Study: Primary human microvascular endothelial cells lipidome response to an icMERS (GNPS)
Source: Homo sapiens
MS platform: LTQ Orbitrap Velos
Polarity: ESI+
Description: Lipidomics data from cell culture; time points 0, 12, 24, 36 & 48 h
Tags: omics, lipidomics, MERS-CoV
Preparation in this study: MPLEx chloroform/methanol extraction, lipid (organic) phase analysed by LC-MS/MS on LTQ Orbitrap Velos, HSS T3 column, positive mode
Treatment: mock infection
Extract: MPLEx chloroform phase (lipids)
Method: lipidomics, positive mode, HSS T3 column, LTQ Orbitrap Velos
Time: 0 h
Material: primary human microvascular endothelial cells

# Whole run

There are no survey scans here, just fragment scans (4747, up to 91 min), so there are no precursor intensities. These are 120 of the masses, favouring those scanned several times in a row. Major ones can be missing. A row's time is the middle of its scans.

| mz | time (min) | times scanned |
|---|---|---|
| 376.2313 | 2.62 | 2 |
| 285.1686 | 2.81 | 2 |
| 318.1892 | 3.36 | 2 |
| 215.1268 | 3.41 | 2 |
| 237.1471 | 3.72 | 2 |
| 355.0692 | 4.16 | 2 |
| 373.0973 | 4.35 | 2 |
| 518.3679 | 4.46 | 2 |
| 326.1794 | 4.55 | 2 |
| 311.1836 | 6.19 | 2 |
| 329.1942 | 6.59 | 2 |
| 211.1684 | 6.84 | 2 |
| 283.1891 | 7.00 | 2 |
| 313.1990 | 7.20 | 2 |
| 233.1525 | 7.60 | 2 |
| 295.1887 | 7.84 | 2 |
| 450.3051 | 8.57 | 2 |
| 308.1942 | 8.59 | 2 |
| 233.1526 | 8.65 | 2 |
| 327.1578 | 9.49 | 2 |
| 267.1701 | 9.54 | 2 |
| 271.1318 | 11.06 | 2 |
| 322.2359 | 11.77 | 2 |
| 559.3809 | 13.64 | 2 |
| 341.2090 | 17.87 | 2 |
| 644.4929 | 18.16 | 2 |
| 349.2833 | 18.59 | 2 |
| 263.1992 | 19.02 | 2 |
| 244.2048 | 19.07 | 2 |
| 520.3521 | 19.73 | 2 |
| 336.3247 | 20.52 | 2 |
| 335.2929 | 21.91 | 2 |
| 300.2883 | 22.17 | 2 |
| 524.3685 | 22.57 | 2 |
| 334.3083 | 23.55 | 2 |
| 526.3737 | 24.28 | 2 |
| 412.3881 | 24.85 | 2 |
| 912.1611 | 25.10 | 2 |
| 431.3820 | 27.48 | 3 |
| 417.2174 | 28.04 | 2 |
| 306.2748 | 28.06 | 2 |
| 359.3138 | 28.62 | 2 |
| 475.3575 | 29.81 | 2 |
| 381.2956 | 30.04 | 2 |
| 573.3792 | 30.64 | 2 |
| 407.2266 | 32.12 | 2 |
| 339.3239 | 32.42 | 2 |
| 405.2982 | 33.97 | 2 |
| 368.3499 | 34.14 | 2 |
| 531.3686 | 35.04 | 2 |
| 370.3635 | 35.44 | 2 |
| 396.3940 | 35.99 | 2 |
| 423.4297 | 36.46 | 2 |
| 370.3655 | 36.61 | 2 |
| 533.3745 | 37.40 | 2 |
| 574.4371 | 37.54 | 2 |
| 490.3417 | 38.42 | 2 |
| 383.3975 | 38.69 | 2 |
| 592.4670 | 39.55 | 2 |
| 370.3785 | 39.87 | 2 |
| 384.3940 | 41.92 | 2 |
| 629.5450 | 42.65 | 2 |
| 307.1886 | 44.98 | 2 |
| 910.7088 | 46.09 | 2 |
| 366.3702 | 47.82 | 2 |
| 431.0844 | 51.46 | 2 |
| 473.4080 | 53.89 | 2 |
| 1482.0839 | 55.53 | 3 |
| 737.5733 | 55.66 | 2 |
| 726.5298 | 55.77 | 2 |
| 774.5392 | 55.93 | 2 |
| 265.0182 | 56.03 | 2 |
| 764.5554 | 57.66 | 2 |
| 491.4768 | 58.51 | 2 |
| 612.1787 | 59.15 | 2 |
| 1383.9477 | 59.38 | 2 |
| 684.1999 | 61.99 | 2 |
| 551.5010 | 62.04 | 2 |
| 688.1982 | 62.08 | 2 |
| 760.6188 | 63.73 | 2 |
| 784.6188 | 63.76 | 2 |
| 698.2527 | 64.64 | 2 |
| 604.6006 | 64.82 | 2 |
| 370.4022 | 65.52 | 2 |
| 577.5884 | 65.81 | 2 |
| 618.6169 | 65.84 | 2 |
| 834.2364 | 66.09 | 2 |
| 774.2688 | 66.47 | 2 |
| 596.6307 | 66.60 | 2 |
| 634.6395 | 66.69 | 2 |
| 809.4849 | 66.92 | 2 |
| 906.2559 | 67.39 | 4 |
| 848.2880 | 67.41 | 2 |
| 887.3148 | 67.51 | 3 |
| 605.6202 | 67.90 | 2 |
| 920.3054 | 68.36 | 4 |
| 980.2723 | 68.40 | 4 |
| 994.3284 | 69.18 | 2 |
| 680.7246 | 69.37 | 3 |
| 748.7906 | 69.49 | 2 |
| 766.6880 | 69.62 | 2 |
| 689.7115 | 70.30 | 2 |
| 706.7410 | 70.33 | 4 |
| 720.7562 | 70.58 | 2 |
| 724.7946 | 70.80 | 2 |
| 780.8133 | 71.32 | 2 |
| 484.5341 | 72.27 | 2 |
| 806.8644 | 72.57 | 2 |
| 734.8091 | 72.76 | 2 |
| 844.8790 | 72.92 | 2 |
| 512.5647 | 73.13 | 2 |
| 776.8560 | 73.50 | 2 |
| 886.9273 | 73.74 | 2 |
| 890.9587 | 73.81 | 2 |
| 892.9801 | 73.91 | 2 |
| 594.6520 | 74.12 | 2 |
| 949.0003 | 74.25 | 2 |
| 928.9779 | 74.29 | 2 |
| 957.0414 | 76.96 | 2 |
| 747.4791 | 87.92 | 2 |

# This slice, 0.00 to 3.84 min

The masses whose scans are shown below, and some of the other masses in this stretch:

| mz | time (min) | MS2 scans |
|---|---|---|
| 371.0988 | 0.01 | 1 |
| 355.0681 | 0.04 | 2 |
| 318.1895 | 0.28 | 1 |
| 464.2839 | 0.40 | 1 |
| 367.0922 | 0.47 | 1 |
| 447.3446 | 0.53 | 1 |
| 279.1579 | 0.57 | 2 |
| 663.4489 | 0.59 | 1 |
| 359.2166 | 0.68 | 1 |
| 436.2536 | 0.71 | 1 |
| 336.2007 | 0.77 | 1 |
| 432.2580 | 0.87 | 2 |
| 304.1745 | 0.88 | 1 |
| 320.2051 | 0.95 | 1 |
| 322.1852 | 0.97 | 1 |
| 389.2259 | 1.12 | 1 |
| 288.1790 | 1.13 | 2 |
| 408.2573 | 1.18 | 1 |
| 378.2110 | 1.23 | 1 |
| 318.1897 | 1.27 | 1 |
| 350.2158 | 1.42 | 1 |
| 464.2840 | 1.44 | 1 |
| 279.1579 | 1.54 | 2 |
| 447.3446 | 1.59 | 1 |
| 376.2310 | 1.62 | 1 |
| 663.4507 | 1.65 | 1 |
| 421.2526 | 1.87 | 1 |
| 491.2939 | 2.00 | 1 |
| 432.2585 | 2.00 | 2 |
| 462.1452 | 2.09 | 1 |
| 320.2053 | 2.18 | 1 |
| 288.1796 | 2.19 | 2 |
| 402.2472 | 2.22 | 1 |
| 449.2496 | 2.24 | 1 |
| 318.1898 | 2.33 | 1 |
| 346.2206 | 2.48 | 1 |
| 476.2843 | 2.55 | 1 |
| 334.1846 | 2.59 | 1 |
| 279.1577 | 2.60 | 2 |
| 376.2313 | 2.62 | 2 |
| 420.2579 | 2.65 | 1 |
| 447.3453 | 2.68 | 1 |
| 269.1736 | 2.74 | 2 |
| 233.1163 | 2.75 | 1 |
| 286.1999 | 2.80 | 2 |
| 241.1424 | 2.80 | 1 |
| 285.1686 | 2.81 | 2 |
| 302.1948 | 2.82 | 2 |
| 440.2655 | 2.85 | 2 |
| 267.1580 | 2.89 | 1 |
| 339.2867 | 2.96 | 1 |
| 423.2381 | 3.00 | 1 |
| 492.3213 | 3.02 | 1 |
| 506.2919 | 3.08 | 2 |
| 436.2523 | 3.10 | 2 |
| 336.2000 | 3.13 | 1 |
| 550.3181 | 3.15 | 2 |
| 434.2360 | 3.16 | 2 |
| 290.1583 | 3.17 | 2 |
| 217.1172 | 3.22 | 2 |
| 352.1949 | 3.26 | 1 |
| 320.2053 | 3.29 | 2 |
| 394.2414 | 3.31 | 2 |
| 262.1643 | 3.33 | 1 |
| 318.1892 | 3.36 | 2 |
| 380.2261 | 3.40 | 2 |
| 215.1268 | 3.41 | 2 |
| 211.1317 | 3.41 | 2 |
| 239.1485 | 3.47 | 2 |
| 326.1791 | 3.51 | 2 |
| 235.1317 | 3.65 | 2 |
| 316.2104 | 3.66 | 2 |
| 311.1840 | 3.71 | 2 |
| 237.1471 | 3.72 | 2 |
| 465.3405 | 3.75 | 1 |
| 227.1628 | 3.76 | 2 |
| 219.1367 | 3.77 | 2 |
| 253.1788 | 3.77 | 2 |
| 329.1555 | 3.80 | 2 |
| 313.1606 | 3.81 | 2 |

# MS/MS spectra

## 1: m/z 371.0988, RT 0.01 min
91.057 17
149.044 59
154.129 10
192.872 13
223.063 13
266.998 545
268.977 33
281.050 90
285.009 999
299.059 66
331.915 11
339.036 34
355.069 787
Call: Reads as siloxane background ion. This scan alone may not settle the call. Estimated probability 0.93.

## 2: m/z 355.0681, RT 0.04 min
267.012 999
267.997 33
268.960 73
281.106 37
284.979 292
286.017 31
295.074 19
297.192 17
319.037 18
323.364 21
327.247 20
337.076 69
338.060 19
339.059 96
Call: Reads as siloxane background ion. This scan alone may not settle the call. Estimated probability 0.93.

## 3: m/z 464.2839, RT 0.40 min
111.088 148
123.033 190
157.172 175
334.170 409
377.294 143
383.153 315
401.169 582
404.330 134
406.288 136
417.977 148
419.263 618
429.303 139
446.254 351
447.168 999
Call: Mass differences fit CH3NO to 419.263.

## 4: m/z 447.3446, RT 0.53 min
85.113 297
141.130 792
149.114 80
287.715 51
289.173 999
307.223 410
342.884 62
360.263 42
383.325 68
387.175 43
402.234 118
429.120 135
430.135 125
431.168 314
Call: Tentative composition C28H47O4+. Some main peaks are unassigned, so the spectrum may be mixed.

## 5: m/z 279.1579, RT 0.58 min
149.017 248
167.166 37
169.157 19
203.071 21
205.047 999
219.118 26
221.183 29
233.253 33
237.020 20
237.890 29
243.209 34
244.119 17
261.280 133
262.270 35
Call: The ion is C16H23O4+. This scan alone may not settle the call. Some main peaks are unassigned, so the spectrum may be mixed.

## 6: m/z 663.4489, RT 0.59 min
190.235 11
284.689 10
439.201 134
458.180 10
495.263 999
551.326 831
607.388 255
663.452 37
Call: [M+H]+ of C42H63O4P; probably Tris(2,4-di-tert-butylphenyl)phosphate, CC(C)(C)c1ccc(OP(=O)(Oc2ccc(C(C)(C)C)cc2C(C)(C)C)Oc2ccc(C(C)(C)C)cc2C(C)(C)C)c(C(C)(C)C)c1 or a near isomer. Estimated probability 0.75. Likely class: Organic phosphoric acids and derivatives.
Possible structures for C42H63O4P [M+H]+ (probability):
Tris(2,4-di-tert-butylphenyl)phosphate, CC(C)(C)c1ccc(OP(=O)(Oc2ccc(C(C)(C)C)cc2C(C)(C)C)Oc2ccc(C(C)(C)C)cc2C(C)(C)C)c(C(C)(C)C)c1 (0.40)
tris(3,5-ditert-butylphenyl) phosphate, CC(C)(C)c1cc(OP(=O)(Oc2cc(C(C)(C)C)cc(C(C)(C)C)c2)Oc2cc(C(C)(C)C)cc(C(C)(C)C)c2)cc(C(C)(C)C)c1 (0.04)
something else (0.56)
Assigned peaks:
663.452 = C42H64O4P+ precursor
607.388 = C38H56O4P+ loss of C4H8
551.326 = C34H48O4P+
495.263 = C30H40O4P+
439.201 = C26H32O4P+

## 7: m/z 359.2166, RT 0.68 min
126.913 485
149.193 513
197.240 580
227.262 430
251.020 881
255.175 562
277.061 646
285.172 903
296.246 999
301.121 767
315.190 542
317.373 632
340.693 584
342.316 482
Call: Tentative composition C20H32NaO4+. This scan alone may not settle the call. Some main peaks are unassigned, so the spectrum may be mixed.

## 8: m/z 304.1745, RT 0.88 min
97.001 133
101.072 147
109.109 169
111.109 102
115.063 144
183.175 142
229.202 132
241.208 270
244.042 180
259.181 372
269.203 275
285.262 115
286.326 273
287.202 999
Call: Tentative composition C14H26NO6+. This scan alone may not settle the call. Some main peaks are unassigned, so the spectrum may be mixed.

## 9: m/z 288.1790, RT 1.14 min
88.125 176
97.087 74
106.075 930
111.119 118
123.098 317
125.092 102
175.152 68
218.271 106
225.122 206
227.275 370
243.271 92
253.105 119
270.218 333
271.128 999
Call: Tentative composition C14H26NO5+. This scan alone may not settle the call. Some main peaks are unassigned, so the spectrum may be mixed.

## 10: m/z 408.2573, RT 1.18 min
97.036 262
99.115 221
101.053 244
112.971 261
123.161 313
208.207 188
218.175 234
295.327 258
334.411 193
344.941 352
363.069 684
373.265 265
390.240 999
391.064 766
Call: No annotation.

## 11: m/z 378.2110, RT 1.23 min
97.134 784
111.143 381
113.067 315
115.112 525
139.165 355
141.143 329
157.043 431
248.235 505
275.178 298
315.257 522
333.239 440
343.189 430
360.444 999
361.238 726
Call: Low-mass fragments fit 115.112 C7H15O+.

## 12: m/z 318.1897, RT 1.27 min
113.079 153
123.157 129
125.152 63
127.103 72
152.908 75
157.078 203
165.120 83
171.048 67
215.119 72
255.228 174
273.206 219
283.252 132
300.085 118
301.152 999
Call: Tentative composition C15H28NO6+. This scan alone may not settle the call.

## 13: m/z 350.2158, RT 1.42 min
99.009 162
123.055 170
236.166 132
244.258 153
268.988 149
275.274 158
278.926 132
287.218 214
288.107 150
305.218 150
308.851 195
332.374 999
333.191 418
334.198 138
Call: Low-mass fragments fit 123.055 C6H7N2O+.

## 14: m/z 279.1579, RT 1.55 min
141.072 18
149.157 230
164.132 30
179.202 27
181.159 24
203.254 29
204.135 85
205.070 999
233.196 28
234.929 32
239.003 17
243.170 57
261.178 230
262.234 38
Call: The ion is C16H23O4+. This scan alone may not settle the call. Some main peaks are unassigned, so the spectrum may be mixed.

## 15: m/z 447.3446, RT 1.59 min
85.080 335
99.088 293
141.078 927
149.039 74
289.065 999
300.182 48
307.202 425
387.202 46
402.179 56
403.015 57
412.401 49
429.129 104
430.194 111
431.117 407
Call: Tentative composition C28H47O4+. This scan alone may not settle the call. Some main peaks are unassigned, so the spectrum may be mixed.

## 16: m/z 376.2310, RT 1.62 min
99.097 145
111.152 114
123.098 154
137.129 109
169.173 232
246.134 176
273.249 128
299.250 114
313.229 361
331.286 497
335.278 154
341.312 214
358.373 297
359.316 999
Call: Tentative composition C18H34NO7+. This scan alone may not settle the call.

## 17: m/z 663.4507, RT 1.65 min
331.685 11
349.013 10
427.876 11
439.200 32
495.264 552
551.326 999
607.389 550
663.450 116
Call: [M+H]+ of C42H63O4P; probably Tris(2,4-di-tert-butylphenyl)phosphate, CC(C)(C)c1ccc(OP(=O)(Oc2ccc(C(C)(C)C)cc2C(C)(C)C)Oc2ccc(C(C)(C)C)cc2C(C)(C)C)c(C(C)(C)C)c1 or a near isomer. Estimated probability 0.75. Likely class: Organic phosphoric acids and derivatives.
Possible structures for C42H63O4P [M+H]+ (probability):
Tris(2,4-di-tert-butylphenyl)phosphate, CC(C)(C)c1ccc(OP(=O)(Oc2ccc(C(C)(C)C)cc2C(C)(C)C)Oc2ccc(C(C)(C)C)cc2C(C)(C)C)c(C(C)(C)C)c1 (0.40)
tris(3,5-ditert-butylphenyl) phosphate, CC(C)(C)c1cc(OP(=O)(Oc2cc(C(C)(C)C)cc(C(C)(C)C)c2)Oc2cc(C(C)(C)C)cc(C(C)(C)C)c2)cc(C(C)(C)C)c1 (0.04)
something else (0.56)
Assigned peaks:
663.450 = C42H64O4P+ precursor
607.389 = C38H56O4P+ loss of C4H8
551.326 = C34H48O4P+
495.264 = C30H40O4P+

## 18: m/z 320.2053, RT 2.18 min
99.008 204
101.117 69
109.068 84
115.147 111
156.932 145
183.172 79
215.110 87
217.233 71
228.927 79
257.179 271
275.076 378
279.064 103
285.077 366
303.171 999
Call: Low-mass fragments fit 99.008 C4H3O3+.

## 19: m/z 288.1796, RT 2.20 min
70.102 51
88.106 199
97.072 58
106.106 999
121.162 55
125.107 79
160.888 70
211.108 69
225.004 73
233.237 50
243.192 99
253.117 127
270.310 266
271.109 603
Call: Tentative composition C14H26NO5+. This scan alone may not settle the call. Some main peaks are unassigned, so the spectrum may be mixed.

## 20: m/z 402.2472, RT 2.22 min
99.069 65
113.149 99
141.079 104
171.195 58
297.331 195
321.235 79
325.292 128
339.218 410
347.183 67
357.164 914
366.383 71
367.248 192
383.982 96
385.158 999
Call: Tentative composition C20H36NO7+. This spectrum alone may not be enough to confirm it. Some main peaks are unassigned, so the spectrum may be mixed.

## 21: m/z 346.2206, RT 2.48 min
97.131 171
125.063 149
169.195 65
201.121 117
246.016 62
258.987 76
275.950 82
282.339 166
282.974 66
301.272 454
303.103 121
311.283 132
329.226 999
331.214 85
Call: Low-mass fragments fit 169.195 C12H25+.

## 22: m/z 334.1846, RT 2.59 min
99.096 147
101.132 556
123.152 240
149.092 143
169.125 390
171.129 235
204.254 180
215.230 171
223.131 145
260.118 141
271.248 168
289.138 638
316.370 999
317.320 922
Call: Low-mass fragments fit 149.092 C5H13N2O3+, 101.132 C7H17+.

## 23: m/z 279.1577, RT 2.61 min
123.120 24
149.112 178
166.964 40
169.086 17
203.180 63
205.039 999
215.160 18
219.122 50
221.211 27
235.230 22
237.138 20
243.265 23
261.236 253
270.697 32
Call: The ion is C16H23O4+. This scan alone may not settle the call. Some main peaks are unassigned, so the spectrum may be mixed.

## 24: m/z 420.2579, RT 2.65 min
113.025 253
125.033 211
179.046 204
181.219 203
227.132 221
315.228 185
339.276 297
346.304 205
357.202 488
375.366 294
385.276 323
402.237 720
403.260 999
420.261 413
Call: Low-mass fragments fit 125.033 C5H5N2O2+.

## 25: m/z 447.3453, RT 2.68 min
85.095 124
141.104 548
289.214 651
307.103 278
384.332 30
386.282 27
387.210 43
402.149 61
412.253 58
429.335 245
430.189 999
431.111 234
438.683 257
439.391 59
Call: Tentative composition C28H47O4+. Some main peaks are unassigned, so the spectrum may be mixed.

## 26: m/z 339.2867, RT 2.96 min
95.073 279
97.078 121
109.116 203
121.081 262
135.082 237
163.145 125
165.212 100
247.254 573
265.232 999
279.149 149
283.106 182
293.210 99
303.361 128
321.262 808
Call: Tentative composition C21H39O3+. This scan alone may not settle the call.

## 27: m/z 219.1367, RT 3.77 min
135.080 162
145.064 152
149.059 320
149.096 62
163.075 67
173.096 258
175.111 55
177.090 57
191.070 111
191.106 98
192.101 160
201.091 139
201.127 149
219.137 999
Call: The ion is C14H19O2+. Estimated probability 0.99.
Assigned peaks:
219.137 = C14H19O2+ precursor
201.127 = C14H17O+ loss of H2O
191.106 = C12H15O2+ loss of C2H4
177.090 = C11H13O2+ loss of C3H6
175.111 = C12H15O+ loss of C2H4O
173.096 = C12H13O+ loss of C2H6O
163.075 = C10H11O2+ loss of C4H8
149.096 = C10H13O+ loss of C4H6O
149.059 = C9H9O2+ loss of C5H10
145.064 = C10H9O+ loss of C4H10O
135.080 = C9H11O+ loss of C5H8O

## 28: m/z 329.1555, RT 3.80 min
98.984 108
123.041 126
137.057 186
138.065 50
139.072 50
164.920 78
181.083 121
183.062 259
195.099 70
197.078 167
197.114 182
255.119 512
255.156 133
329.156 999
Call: Tentative composition C14H26NaO7+. This ion alone may not settle the call. Estimated probability 0.70.
Assigned peaks:
329.156 = C14H26NaO7+ precursor
255.156 = C12H24NaO4+ loss of C2H2O3
255.119 = C11H20NaO5+ loss of C3H6O2
197.114 = C9H18NaO3+
197.078 = C8H14NaO4+
195.099 = C9H16NaO3+
183.062 = C7H12NaO4+
181.083 = C8H14NaO3+
139.072 = C6H12NaO2+
137.057 = C6H10NaO2+
123.041 = C5H8NaO2+

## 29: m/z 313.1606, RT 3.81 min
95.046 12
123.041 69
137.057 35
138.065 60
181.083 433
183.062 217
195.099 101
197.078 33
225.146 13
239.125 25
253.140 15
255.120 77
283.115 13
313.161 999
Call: Ion C14H26NaO6+, likely [M+Na]+ of C14H26O6; structure open. Estimated probability 0.87.
Assigned peaks:
313.161 = C14H26NaO6+ precursor
255.120 = C11H20NaO5+ loss of C3H6O
239.125 = C11H20NaO4+ loss of C3H6O2
197.078 = C8H14NaO4+
195.099 = C9H16NaO3+
183.062 = C7H12NaO4+
181.083 = C8H14NaO3+
137.057 = C6H10NaO2+
123.041 = C5H8NaO2+

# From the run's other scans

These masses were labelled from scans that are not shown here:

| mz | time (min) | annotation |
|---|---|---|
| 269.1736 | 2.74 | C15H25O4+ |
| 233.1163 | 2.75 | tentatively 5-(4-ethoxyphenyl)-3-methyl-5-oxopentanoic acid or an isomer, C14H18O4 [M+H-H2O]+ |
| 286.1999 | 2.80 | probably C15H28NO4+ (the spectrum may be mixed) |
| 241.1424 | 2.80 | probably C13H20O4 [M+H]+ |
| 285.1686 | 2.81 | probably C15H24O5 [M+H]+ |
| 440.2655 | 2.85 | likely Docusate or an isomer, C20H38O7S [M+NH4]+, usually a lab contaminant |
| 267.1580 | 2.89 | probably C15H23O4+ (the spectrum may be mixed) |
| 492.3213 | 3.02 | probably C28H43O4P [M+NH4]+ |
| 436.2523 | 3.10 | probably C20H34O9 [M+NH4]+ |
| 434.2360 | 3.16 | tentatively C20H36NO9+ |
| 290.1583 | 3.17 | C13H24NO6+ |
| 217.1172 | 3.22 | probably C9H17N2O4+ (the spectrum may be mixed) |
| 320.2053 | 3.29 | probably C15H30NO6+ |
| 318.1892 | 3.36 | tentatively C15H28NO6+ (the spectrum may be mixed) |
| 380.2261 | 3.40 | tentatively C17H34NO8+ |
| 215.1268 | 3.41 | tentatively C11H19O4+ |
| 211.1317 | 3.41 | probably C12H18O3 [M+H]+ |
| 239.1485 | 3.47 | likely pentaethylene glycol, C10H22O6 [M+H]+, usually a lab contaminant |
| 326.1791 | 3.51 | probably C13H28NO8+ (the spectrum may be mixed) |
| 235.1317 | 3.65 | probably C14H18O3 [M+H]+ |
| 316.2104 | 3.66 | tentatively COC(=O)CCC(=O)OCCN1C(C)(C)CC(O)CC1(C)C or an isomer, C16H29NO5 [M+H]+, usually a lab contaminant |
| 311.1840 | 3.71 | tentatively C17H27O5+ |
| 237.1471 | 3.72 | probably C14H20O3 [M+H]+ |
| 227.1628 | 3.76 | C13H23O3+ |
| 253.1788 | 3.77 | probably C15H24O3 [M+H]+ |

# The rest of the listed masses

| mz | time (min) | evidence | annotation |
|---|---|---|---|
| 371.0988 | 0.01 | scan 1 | probably a siloxane background ion |
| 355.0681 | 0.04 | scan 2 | probably a siloxane background ion |
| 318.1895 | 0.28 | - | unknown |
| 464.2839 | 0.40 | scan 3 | unknown |
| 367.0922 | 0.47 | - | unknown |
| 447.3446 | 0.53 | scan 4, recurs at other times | tentatively C28H47O4+ (the spectrum may be mixed) (perhaps background, or a peak's tail) |
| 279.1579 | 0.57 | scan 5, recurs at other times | probably C16H23O4+ (the spectrum may be mixed) (perhaps background, or a peak's tail) |
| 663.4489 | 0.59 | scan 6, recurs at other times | likely Tris(2,4-di-tert-butylphenyl)phosphate or an isomer, C42H63O4P [M+H]+, usually a lab contaminant (perhaps background, or a peak's tail) |
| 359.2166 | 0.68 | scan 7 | tentatively C20H32NaO4+ (the spectrum may be mixed) |
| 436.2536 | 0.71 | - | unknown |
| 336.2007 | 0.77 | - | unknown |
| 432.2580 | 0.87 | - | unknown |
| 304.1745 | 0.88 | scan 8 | tentatively C14H26NO6+ (the spectrum may be mixed) |
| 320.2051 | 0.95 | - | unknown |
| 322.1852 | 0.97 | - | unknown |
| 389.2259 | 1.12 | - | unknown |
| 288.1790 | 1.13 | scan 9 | tentatively C14H26NO5+ (the spectrum may be mixed) |
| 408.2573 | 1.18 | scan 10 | unknown |
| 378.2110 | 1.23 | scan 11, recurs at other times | unknown (perhaps background, or a peak's tail) |
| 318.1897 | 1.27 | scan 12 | tentatively C15H28NO6+ |
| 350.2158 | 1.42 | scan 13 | unknown |
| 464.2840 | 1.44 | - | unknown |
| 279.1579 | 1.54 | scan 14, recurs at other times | probably C16H23O4+ (the spectrum may be mixed) (perhaps background, or a peak's tail) |
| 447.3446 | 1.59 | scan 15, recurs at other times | tentatively C28H47O4+ (the spectrum may be mixed) (perhaps background, or a peak's tail) |
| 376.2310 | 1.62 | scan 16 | tentatively C18H34NO7+ |
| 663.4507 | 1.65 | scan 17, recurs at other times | likely Tris(2,4-di-tert-butylphenyl)phosphate or an isomer, C42H63O4P [M+H]+, usually a lab contaminant (perhaps background, or a peak's tail) |
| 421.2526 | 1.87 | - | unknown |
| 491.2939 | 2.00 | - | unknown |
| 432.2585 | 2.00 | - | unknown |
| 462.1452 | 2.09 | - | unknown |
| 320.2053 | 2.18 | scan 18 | unknown |
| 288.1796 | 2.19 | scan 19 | tentatively C14H26NO5+ (the spectrum may be mixed) |
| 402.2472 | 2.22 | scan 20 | tentatively C20H36NO7+ (the spectrum may be mixed) |
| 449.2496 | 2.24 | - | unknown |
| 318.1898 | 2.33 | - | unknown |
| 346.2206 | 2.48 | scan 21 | unknown |
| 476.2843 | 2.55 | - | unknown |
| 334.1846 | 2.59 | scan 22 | unknown |
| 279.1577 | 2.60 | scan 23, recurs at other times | probably C16H23O4+ (the spectrum may be mixed) (perhaps background, or a peak's tail) |
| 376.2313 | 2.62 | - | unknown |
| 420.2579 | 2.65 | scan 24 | unknown |
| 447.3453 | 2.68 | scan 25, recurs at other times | tentatively C28H47O4+ (the spectrum may be mixed) (perhaps background, or a peak's tail) |
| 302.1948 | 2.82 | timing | probably [M+NH4]+ of the molecule that gives 285.1686 (C15H24O5) |
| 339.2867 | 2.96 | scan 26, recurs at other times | tentatively C21H39O3+ (perhaps background, or a peak's tail) |
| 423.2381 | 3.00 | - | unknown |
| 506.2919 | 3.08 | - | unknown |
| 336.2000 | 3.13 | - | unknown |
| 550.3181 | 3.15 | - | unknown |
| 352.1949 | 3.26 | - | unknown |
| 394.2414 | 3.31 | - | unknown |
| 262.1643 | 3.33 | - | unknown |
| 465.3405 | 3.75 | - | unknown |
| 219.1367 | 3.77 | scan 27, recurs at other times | C14H19O2+ (perhaps background, or a peak's tail) |
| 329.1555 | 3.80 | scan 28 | tentatively C14H26NaO7+ |
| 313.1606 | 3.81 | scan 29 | probably C14H26O6 [M+Na]+ |

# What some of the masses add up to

- At 2.81 min, 2 masses probably come from one molecule, C15H24O5: 285.1686 [M+H]+ and 302.1948 [M+NH4]+.